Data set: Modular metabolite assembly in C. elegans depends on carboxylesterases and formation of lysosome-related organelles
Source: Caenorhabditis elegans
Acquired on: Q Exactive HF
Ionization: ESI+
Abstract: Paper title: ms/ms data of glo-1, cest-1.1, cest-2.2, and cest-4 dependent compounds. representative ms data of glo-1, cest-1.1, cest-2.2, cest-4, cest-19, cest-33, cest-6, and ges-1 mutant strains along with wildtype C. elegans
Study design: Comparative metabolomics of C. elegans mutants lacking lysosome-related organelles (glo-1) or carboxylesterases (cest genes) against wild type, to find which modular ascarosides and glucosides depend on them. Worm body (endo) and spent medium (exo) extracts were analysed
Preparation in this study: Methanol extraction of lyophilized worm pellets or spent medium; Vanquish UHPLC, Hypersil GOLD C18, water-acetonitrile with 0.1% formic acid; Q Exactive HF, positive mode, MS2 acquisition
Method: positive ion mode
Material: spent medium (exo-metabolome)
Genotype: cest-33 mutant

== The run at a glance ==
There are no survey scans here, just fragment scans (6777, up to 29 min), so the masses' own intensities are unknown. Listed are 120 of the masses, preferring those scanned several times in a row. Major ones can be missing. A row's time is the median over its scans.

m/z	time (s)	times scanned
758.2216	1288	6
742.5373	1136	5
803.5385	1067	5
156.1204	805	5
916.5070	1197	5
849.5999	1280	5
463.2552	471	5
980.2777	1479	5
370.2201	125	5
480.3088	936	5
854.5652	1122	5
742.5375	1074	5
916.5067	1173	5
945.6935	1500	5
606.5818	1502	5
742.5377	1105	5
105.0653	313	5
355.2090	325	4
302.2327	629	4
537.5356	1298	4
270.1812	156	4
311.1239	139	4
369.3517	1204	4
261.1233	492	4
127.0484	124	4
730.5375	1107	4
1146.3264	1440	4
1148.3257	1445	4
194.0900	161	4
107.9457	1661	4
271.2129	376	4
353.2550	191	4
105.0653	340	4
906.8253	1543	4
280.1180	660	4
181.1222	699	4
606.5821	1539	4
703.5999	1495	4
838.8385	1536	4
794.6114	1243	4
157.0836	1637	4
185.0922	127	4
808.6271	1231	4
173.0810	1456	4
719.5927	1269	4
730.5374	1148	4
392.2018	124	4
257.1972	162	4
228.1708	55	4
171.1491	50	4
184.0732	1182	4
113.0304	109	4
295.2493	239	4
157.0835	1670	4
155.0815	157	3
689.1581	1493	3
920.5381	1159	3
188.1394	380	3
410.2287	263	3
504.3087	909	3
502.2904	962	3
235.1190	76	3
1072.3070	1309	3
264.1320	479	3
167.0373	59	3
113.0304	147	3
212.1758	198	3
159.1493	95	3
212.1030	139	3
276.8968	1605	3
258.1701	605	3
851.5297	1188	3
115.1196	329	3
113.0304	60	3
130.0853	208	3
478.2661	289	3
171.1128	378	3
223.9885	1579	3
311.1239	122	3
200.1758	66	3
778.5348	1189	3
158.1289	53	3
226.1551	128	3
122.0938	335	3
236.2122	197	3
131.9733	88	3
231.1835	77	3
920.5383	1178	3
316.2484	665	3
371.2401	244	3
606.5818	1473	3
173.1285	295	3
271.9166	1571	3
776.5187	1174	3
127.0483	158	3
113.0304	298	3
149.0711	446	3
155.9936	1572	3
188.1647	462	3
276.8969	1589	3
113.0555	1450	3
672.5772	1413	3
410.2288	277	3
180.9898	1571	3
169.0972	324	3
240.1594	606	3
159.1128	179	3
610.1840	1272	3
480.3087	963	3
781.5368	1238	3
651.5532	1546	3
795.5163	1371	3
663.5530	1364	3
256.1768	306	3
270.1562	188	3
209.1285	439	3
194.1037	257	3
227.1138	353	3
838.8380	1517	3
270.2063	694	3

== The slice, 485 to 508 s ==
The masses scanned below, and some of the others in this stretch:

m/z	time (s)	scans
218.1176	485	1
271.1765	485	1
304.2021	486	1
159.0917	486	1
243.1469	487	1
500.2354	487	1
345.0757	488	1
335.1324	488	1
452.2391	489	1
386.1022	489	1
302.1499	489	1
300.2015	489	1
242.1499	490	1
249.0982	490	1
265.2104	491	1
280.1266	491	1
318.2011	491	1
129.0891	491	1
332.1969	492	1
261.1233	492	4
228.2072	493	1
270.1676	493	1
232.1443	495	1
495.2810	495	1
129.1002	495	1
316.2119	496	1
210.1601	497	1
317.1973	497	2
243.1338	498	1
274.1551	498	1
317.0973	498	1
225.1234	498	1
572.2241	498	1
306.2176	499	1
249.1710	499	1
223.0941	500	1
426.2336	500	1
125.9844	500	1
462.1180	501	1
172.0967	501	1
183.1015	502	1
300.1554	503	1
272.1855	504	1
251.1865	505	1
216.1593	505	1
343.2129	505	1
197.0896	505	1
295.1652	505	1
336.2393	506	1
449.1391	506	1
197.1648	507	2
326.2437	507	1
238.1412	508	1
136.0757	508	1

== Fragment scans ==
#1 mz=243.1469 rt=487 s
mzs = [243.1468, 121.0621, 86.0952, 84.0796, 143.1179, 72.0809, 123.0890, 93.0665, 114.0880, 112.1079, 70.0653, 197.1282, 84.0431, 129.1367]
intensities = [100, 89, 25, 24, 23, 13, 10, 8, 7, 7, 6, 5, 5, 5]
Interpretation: Likely formula C13H20N2O ([M+Na]+, ion C13H20N2NaO+). Another ion of the same compound would help confirm this. (p = 0.92).
Annotated peaks: 243.1468: C13H20N2NaO+ precursor; 143.1179: C7H15N2O+ (loss of C6H5Na); 123.0890: C5H12N2Na+ (loss of C8H8O); 121.0621: C6H10NaO+ (loss of C7H10N2); 86.0952: C5H12N+ (loss of C8H8NNaO); 84.0796: C5H10N+ (loss of C8H10NNaO); 84.0431: C4H6NO+ (loss of C9H14NNa); 72.0809: C4H10N+ (loss of C9H10NNaO); 70.0653: C4H8N+ (loss of C9H12NNaO)

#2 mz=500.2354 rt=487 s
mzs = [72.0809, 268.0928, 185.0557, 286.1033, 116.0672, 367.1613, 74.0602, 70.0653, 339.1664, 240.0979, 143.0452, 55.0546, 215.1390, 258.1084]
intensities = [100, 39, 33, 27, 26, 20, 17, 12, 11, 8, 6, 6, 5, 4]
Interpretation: Tentative composition C21H34N5O9+. (p = 0.69).
Annotated peaks: 367.1613: C18H25NO7+•; 339.1664: C17H25NO6+•; 286.1033: C13H18O7+•; 258.1084: C10H16N3O5+; 240.0979: C10H14N3O4+; 215.1390: C10H19N2O3+; 185.0557: C7H9N2O4+; 143.0452: C5H7N2O3+; 74.0602: C3H8NO+; 72.0809: C4H10N+; 70.0653: C4H8N+; 55.0546: C4H7+

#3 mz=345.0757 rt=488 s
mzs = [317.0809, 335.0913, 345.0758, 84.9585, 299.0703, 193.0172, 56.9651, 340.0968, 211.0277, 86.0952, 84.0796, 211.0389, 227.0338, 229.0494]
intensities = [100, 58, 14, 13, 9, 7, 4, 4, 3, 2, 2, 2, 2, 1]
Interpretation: Tentative composition C21H13O5+.

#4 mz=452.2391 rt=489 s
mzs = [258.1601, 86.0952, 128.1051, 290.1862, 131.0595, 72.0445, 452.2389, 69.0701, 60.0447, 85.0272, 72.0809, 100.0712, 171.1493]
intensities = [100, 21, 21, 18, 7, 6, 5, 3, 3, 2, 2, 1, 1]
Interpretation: Losses from the precursor: C6H10O5 to 290.1862. Small ions: 131.0595 C8H7N2+, 72.0445 C3H6NO+.

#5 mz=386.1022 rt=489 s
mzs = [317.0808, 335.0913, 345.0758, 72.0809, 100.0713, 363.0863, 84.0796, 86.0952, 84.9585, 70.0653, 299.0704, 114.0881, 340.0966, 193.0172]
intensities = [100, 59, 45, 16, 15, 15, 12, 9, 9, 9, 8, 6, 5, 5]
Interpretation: Tentative composition C23H16NO5+. Another ion of the same compound would help confirm this.

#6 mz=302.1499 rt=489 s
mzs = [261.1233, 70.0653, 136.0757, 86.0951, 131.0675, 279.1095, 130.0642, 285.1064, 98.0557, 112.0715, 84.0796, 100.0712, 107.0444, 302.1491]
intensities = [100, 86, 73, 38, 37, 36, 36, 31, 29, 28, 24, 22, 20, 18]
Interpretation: Tentative composition C16H20N3O3+. (p = 0.60).
Annotated peaks: 302.1491: C16H20N3O3+ precursor; 261.1233: C14H17N2O3+ (loss of C2H3N); 136.0757: C8H10NO+ (loss of C8H10N2O2); 130.0642: C9H8N+ (loss of C7H12N2O3); 107.0444: C2H7N2O3+ (loss of C14H13N); 86.0951: C5H12N+; 84.0796: C5H10N+; 70.0653: C4H8N+

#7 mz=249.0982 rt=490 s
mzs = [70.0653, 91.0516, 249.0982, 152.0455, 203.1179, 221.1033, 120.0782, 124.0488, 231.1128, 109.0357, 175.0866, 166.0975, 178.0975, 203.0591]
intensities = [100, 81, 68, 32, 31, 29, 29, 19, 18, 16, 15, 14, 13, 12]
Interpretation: The ion is C11H13N4O3+. (p = 0.98).
Annotated peaks: 249.0982: C11H13N4O3+ precursor; 221.1033: C10H13N4O2+ (loss of CO); 178.0975: C9H12N3O+ (loss of C2HNO2); 175.0866: C10H11N2O+ (loss of CH2N2O2); 166.0975: C8H12N3O+ (loss of C3HNO2); 152.0455: C6H6N3O2+ (loss of C5H7NO); 70.0653: C4H8N+ (loss of C7H5N3O3)

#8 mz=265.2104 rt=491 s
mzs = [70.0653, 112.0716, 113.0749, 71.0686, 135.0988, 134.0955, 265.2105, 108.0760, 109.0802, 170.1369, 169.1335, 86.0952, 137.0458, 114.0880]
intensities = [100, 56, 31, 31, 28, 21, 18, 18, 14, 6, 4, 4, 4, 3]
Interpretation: Tentative composition C15H26N3O+. What was isolated is the M+1 isotope of that ion.

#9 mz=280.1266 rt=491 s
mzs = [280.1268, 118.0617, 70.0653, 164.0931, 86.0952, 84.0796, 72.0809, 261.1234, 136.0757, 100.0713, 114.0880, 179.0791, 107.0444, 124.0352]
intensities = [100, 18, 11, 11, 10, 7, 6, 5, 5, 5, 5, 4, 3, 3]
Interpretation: Small ions: 72.0809 C4H10N+, 70.0653 C4H8N+.

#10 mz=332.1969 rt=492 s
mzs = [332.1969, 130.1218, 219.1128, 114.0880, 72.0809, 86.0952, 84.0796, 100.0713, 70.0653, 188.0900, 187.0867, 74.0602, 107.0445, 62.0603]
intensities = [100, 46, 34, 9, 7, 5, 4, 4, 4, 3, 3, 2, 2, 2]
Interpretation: Tentative composition C18H26N3O3+. (p = 0.59).
Annotated peaks: 332.1969: C18H26N3O3+ precursor; 219.1128: C12H15N2O2+ (loss of C6H11NO); 187.0867: C11H11N2O+ (loss of C7H15NO2); 130.1218: C7H16NO+; 107.0445: C2H7N2O3+; 86.0952: C5H12N+; 84.0796: C5H10N+; 74.0602: C3H8NO+; 72.0809: C4H10N+; 70.0653: C4H8N+; 62.0603: C2H8NO+

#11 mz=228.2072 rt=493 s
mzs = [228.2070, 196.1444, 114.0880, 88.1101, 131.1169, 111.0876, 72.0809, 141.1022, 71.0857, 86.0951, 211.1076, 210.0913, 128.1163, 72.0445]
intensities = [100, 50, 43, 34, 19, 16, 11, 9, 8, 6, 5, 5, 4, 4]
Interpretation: Small ions: 131.1169 C6H15N2O+, 72.0809 C4H10N+, 72.0445 C3H6NO+, 71.0857 C5H11+.

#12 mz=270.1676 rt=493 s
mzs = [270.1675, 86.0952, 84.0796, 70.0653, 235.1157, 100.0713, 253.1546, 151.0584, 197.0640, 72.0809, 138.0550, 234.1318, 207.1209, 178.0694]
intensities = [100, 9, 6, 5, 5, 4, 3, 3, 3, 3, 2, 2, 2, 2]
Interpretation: Tentative composition C12H25NNaO4+. Another ion of the same compound would help confirm this.

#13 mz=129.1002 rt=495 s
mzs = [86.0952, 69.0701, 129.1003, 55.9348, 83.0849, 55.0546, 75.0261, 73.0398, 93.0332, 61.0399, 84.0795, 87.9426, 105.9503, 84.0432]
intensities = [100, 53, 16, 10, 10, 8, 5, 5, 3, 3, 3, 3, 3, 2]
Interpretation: Losses from the precursor: HNCO to 86.0952. Small ions: 83.0849 C6H11+.

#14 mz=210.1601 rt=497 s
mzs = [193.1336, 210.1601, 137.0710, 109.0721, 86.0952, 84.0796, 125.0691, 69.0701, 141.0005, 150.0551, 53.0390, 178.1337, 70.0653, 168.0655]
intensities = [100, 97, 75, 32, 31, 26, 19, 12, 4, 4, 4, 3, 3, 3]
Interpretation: Tentative composition C11H20N3O+. Another ion of the same compound would help confirm this. (p = 0.78).
Annotated peaks: 210.1601: C11H20N3O+ precursor; 193.1336: C11H17N2O+ (loss of NH3); 137.0710: C7H9N2O+ (loss of C4H11N); 86.0952: C5H12N+ (loss of C6H8N2O); 84.0796: C5H10N+ (loss of C6H10N2O); 69.0701: C5H9+ (loss of C6H11N3O)

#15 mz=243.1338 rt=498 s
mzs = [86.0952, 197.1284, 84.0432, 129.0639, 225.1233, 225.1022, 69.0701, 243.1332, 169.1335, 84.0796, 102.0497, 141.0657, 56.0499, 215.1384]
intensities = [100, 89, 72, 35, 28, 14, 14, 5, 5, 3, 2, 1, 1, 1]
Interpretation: Tentative composition C11H19N2O4+. This spectrum alone may not be enough to confirm it. (p = 0.68).
Annotated peaks: 243.1332: C11H19N2O4+ precursor; 225.1233: C11H17N2O3+ (loss of H2O); 197.1284: C10H17N2O2+ (loss of CH2O2); 169.1335: C9H17N2O+ (loss of C2H2O3); 86.0952: C5H12N+ (loss of C6H7NO4); 84.0432: C4H6NO+ (loss of C7H13NO3); 69.0701: C5H9+ (loss of C6H10N2O4)

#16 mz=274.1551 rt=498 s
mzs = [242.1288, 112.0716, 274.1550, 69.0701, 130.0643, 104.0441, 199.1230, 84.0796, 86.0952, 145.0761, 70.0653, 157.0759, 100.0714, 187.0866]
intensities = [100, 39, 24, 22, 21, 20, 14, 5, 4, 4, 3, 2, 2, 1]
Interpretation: Losses from the precursor: CH4O to 242.1288, C2H5NO2 to 199.1230. Small ions: 130.0643 C9H8N+, 69.0701 C5H9+.

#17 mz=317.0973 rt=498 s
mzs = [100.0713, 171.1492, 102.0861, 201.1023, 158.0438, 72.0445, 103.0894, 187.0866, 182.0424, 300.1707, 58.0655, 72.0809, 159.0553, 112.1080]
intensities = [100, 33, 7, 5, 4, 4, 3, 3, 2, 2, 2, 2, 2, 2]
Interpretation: The ion is C11H14N6NaO4+. Another ion of the same compound would help confirm this.

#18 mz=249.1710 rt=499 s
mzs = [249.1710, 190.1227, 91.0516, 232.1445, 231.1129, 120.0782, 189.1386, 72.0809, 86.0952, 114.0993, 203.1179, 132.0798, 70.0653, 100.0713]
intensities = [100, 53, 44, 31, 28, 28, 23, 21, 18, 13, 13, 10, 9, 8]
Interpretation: Tentative composition C13H21N4O+. (p = 0.58).
Annotated peaks: 249.1710: C13H21N4O+ precursor; 232.1445: C13H18N3O+ (loss of NH3); 203.1179: C12H15N2O+ (loss of CH6N2); 190.1227: C12H16NO+ (loss of CH5N3); 189.1386: C12H17N2+ (loss of CH4N2O); 132.0798: C9H10N+ (loss of C4H11N3O); 86.0952: C5H12N+ (loss of C8H9N3O); 72.0809: C4H10N+ (loss of C9H11N3O); 70.0653: C4H8N+ (loss of C9H13N3O)
Chance of each structure for C13H20N4O [M+H]+: 38% N-[4-(diaminomethylideneamino)butyl]-2-phenylacetamide, NC(N)=NCCCCNC(=O)Cc1ccccc1; 62% none of these

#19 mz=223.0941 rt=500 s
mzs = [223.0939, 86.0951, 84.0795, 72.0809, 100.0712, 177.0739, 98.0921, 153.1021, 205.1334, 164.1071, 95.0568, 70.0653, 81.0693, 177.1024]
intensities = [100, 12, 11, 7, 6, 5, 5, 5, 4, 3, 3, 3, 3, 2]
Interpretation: Small ions: 153.1021 C8H13N2O+, 81.0693 C6H9+, 72.0809 C4H10N+, 70.0653 C4H8N+.

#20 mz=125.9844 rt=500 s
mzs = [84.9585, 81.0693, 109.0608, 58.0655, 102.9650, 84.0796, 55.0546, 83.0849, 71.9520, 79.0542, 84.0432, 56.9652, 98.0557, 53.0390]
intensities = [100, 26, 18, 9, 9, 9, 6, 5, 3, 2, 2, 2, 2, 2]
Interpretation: Reads as calcium adduct ion (CaC3H4NO2+). (p = 0.89)

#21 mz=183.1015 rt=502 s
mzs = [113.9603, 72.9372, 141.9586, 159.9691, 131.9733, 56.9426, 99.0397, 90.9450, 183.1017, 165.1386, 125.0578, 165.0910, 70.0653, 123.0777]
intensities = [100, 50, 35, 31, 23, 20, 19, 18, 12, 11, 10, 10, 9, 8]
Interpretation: Likely inorganic or metal-containing ion. (p = 0.80)

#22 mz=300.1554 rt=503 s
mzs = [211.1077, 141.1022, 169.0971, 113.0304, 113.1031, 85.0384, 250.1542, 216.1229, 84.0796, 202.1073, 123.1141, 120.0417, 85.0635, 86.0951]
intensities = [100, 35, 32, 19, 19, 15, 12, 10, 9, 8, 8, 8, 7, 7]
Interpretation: Likely formula C13H21N3O5 ([M+H]+, ion C13H22N3O5+). (p = 0.87).
Annotated peaks: 216.1229: C10H18NO4+ (loss of C3H4N2O); 211.1077: C10H15N2O3+ (loss of C3H7NO2); 202.1073: C9H16NO4+ (loss of C4H6N2O); 169.0971: C8H13N2O2+ (loss of C5H9NO3); 141.1022: C7H13N2O+ (loss of C6H9NO4); 86.0951: C5H12N+; 85.0384: C3H5N2O+; 84.0796: C5H10N+

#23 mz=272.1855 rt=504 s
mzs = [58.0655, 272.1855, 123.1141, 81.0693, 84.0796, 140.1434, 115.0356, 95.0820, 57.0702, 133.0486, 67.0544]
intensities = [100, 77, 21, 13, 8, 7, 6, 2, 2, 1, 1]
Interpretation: Likely formula C14H25NO4 ([M+H]+, ion C14H26NO4+). (p = 0.98).
Annotated peaks: 272.1855: C14H26NO4+ precursor; 140.1434: C9H18N+ (loss of C5H8O4); 84.0796: C5H10N+ (loss of C9H16O4); 81.0693: C6H9+ (loss of C8H17NO4); 58.0655: C3H8N+
Chance of each structure for C14H25NO4 [M+H]+: 25% COC(=O)CCC(=O)OC1CC(C)(C)NC(C)(C)C1; 23% CC1(C)CC(OC(=O)CCCC(=O)O)CC(C)(C)N1; 4% CC(CC(=O)OC1CC(C)(C)NC(C)(C)C1)C(=O)O; 48% none of these

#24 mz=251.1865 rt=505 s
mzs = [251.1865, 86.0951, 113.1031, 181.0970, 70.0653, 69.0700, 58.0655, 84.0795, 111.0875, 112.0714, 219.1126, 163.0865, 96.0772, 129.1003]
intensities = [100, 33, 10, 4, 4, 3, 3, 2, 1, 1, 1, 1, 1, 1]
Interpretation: Small ions: 70.0653 C4H8N+.

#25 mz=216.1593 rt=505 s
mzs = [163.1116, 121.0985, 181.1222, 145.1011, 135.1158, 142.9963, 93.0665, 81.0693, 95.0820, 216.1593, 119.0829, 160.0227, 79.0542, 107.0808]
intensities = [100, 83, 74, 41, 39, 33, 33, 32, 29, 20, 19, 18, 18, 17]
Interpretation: Tentative composition C11H22NO3+. This spectrum alone may not be enough to confirm it. (p = 0.76).
Annotated peaks: 216.1593: C11H22NO3+ precursor; 181.1222: C11H17O2+ (loss of H2O + NH3); 163.1116: C11H15O+ (loss of 2 H2O + NH3); 145.1011: C11H13+; 135.1158: C10H15+; 81.0693: C6H9+ (loss of C5H13NO3); 79.0542: C6H7+
Chance of each structure for C11H18O3 [M+NH4]+: 22% 5-(6-oxoheptyl)oxolan-2-one, CC(=O)CCCCCC1CCC(=O)O1; 9% undecane-2,5,10-trione, CC(=O)CCCCC(=O)CCC(C)=O; 3% CC(=O)CCCCC1OC(=O)CC1C (in silico); 66% none of these

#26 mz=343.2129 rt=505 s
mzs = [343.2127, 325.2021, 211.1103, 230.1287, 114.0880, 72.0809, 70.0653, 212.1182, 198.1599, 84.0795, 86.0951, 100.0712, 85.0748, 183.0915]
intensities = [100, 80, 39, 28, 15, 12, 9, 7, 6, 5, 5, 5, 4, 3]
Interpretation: Losses from the precursor: H2O to 325.2021. Small ions: 72.0809 C4H10N+, 70.0653 C4H8N+.

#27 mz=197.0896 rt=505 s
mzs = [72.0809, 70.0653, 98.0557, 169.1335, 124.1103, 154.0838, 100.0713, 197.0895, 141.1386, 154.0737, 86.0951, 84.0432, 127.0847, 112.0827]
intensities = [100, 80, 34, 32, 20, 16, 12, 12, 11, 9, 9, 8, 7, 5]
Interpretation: Likely formula C7H14N2O3 ([M+Na]+, ion C7H14N2NaO3+). (p = 0.92). Class: Carboxylic acids and derivatives. Another ion of the same compound would help confirm this.
Annotated peaks: 197.0895: C7H14N2NaO3+ precursor; 154.0838: C6H13NNaO2+ (loss of HNCO); 127.0847: C4H12N2NaO+ (loss of C3H2O2); 86.0951: C5H12N+ (loss of C2H2NNaO3); 84.0432: C4H6NO+ (loss of C3H8NNaO2); 72.0809: C4H10N+ (loss of C3H4NNaO3); 70.0653: C4H8N+ (loss of C3H6NNaO3)

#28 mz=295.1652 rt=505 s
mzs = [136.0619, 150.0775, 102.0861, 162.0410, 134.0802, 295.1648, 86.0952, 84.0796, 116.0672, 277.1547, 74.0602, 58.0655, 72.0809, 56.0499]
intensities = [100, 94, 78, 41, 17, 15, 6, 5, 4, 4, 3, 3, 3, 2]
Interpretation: Tentative composition C15H23N2O4+. This spectrum alone may not be enough to confirm it. (p = 0.79).
Annotated peaks: 295.1648: C15H23N2O4+ precursor; 162.0410: C8H6N2O2+•; 150.0775: C8H10N2O+•; 136.0619: C7H8N2O+•; 134.0802: C5H12NO3+ (loss of C10H11NO); 86.0952: C5H12N+; 84.0796: C5H10N+

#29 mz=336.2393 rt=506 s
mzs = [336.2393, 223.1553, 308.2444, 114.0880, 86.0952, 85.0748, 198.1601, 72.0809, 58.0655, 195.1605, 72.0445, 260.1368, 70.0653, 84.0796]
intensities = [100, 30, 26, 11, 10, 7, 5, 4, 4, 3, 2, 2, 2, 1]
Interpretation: Losses from the precursor: CO to 308.2444. Small ions: 72.0809 C4H10N+, 72.0445 C3H6NO+, 70.0653 C4H8N+.

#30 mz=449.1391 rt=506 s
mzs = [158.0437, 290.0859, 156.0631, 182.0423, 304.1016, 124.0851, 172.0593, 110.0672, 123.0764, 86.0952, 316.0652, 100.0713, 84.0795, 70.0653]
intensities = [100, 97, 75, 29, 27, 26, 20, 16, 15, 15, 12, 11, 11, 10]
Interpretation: Likely formula C16H22N6O8 ([M+Na]+, ion C16H22N6NaO8+). Another ion of the same compound would help confirm this. (p = 0.85).
Annotated peaks: 316.0652: C13H13N2NaO6+•; 304.1016: C12H18NO8+ (loss of C4H4N5Na); 156.0631: C5H11NNaO3+; 123.0764: C3H11N2O3+; 86.0952: C5H12N+; 84.0795: C5H10N+; 70.0653: C4H8N+

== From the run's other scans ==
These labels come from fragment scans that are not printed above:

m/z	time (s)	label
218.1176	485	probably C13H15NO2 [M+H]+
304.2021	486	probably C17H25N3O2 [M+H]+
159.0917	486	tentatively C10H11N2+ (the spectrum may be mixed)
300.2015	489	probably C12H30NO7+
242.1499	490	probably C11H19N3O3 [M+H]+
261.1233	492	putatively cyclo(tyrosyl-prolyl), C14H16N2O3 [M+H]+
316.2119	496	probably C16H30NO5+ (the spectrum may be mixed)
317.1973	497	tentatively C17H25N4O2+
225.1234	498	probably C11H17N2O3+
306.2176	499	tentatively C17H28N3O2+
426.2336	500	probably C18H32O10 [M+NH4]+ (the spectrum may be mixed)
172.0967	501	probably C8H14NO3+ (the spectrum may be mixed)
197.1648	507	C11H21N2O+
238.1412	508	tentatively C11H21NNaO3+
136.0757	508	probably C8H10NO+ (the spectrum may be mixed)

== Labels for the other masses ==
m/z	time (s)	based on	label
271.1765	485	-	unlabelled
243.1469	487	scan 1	probably C13H20N2O [M+Na]+
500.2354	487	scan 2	tentatively C21H34N5O9+
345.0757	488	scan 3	tentatively C21H13O5+
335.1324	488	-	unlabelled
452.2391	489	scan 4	unlabelled
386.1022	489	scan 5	tentatively C23H16NO5+
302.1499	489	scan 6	tentatively C16H20N3O3+
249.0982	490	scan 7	C11H13N4O3+
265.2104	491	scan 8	perhaps an isotope peak of C15H26N3O+
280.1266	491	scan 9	unlabelled
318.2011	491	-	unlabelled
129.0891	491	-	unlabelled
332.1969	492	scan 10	tentatively C18H26N3O3+
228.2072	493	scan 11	unlabelled
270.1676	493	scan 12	tentatively C12H25NNaO4+
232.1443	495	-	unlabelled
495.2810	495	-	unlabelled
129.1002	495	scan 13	unlabelled
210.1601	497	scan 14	tentatively C11H20N3O+
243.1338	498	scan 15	tentatively C11H19N2O4+
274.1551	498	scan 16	unlabelled
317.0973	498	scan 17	probably C11H14N6NaO4+
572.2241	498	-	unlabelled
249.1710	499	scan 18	tentatively C13H21N4O+
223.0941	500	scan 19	unlabelled
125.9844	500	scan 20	probably a calcium adduct ion
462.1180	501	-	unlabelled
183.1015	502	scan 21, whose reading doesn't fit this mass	unlabelled
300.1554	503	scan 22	probably C13H21N3O5 [M+H]+
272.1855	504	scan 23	probably C14H25NO4 [M+H]+
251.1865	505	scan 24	unlabelled
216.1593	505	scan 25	tentatively C11H22NO3+
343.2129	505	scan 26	unlabelled
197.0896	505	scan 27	probably C7H14N2O3 [M+Na]+
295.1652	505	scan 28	tentatively C15H23N2O4+
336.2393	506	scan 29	unlabelled
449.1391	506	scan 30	probably C16H22N6O8 [M+Na]+
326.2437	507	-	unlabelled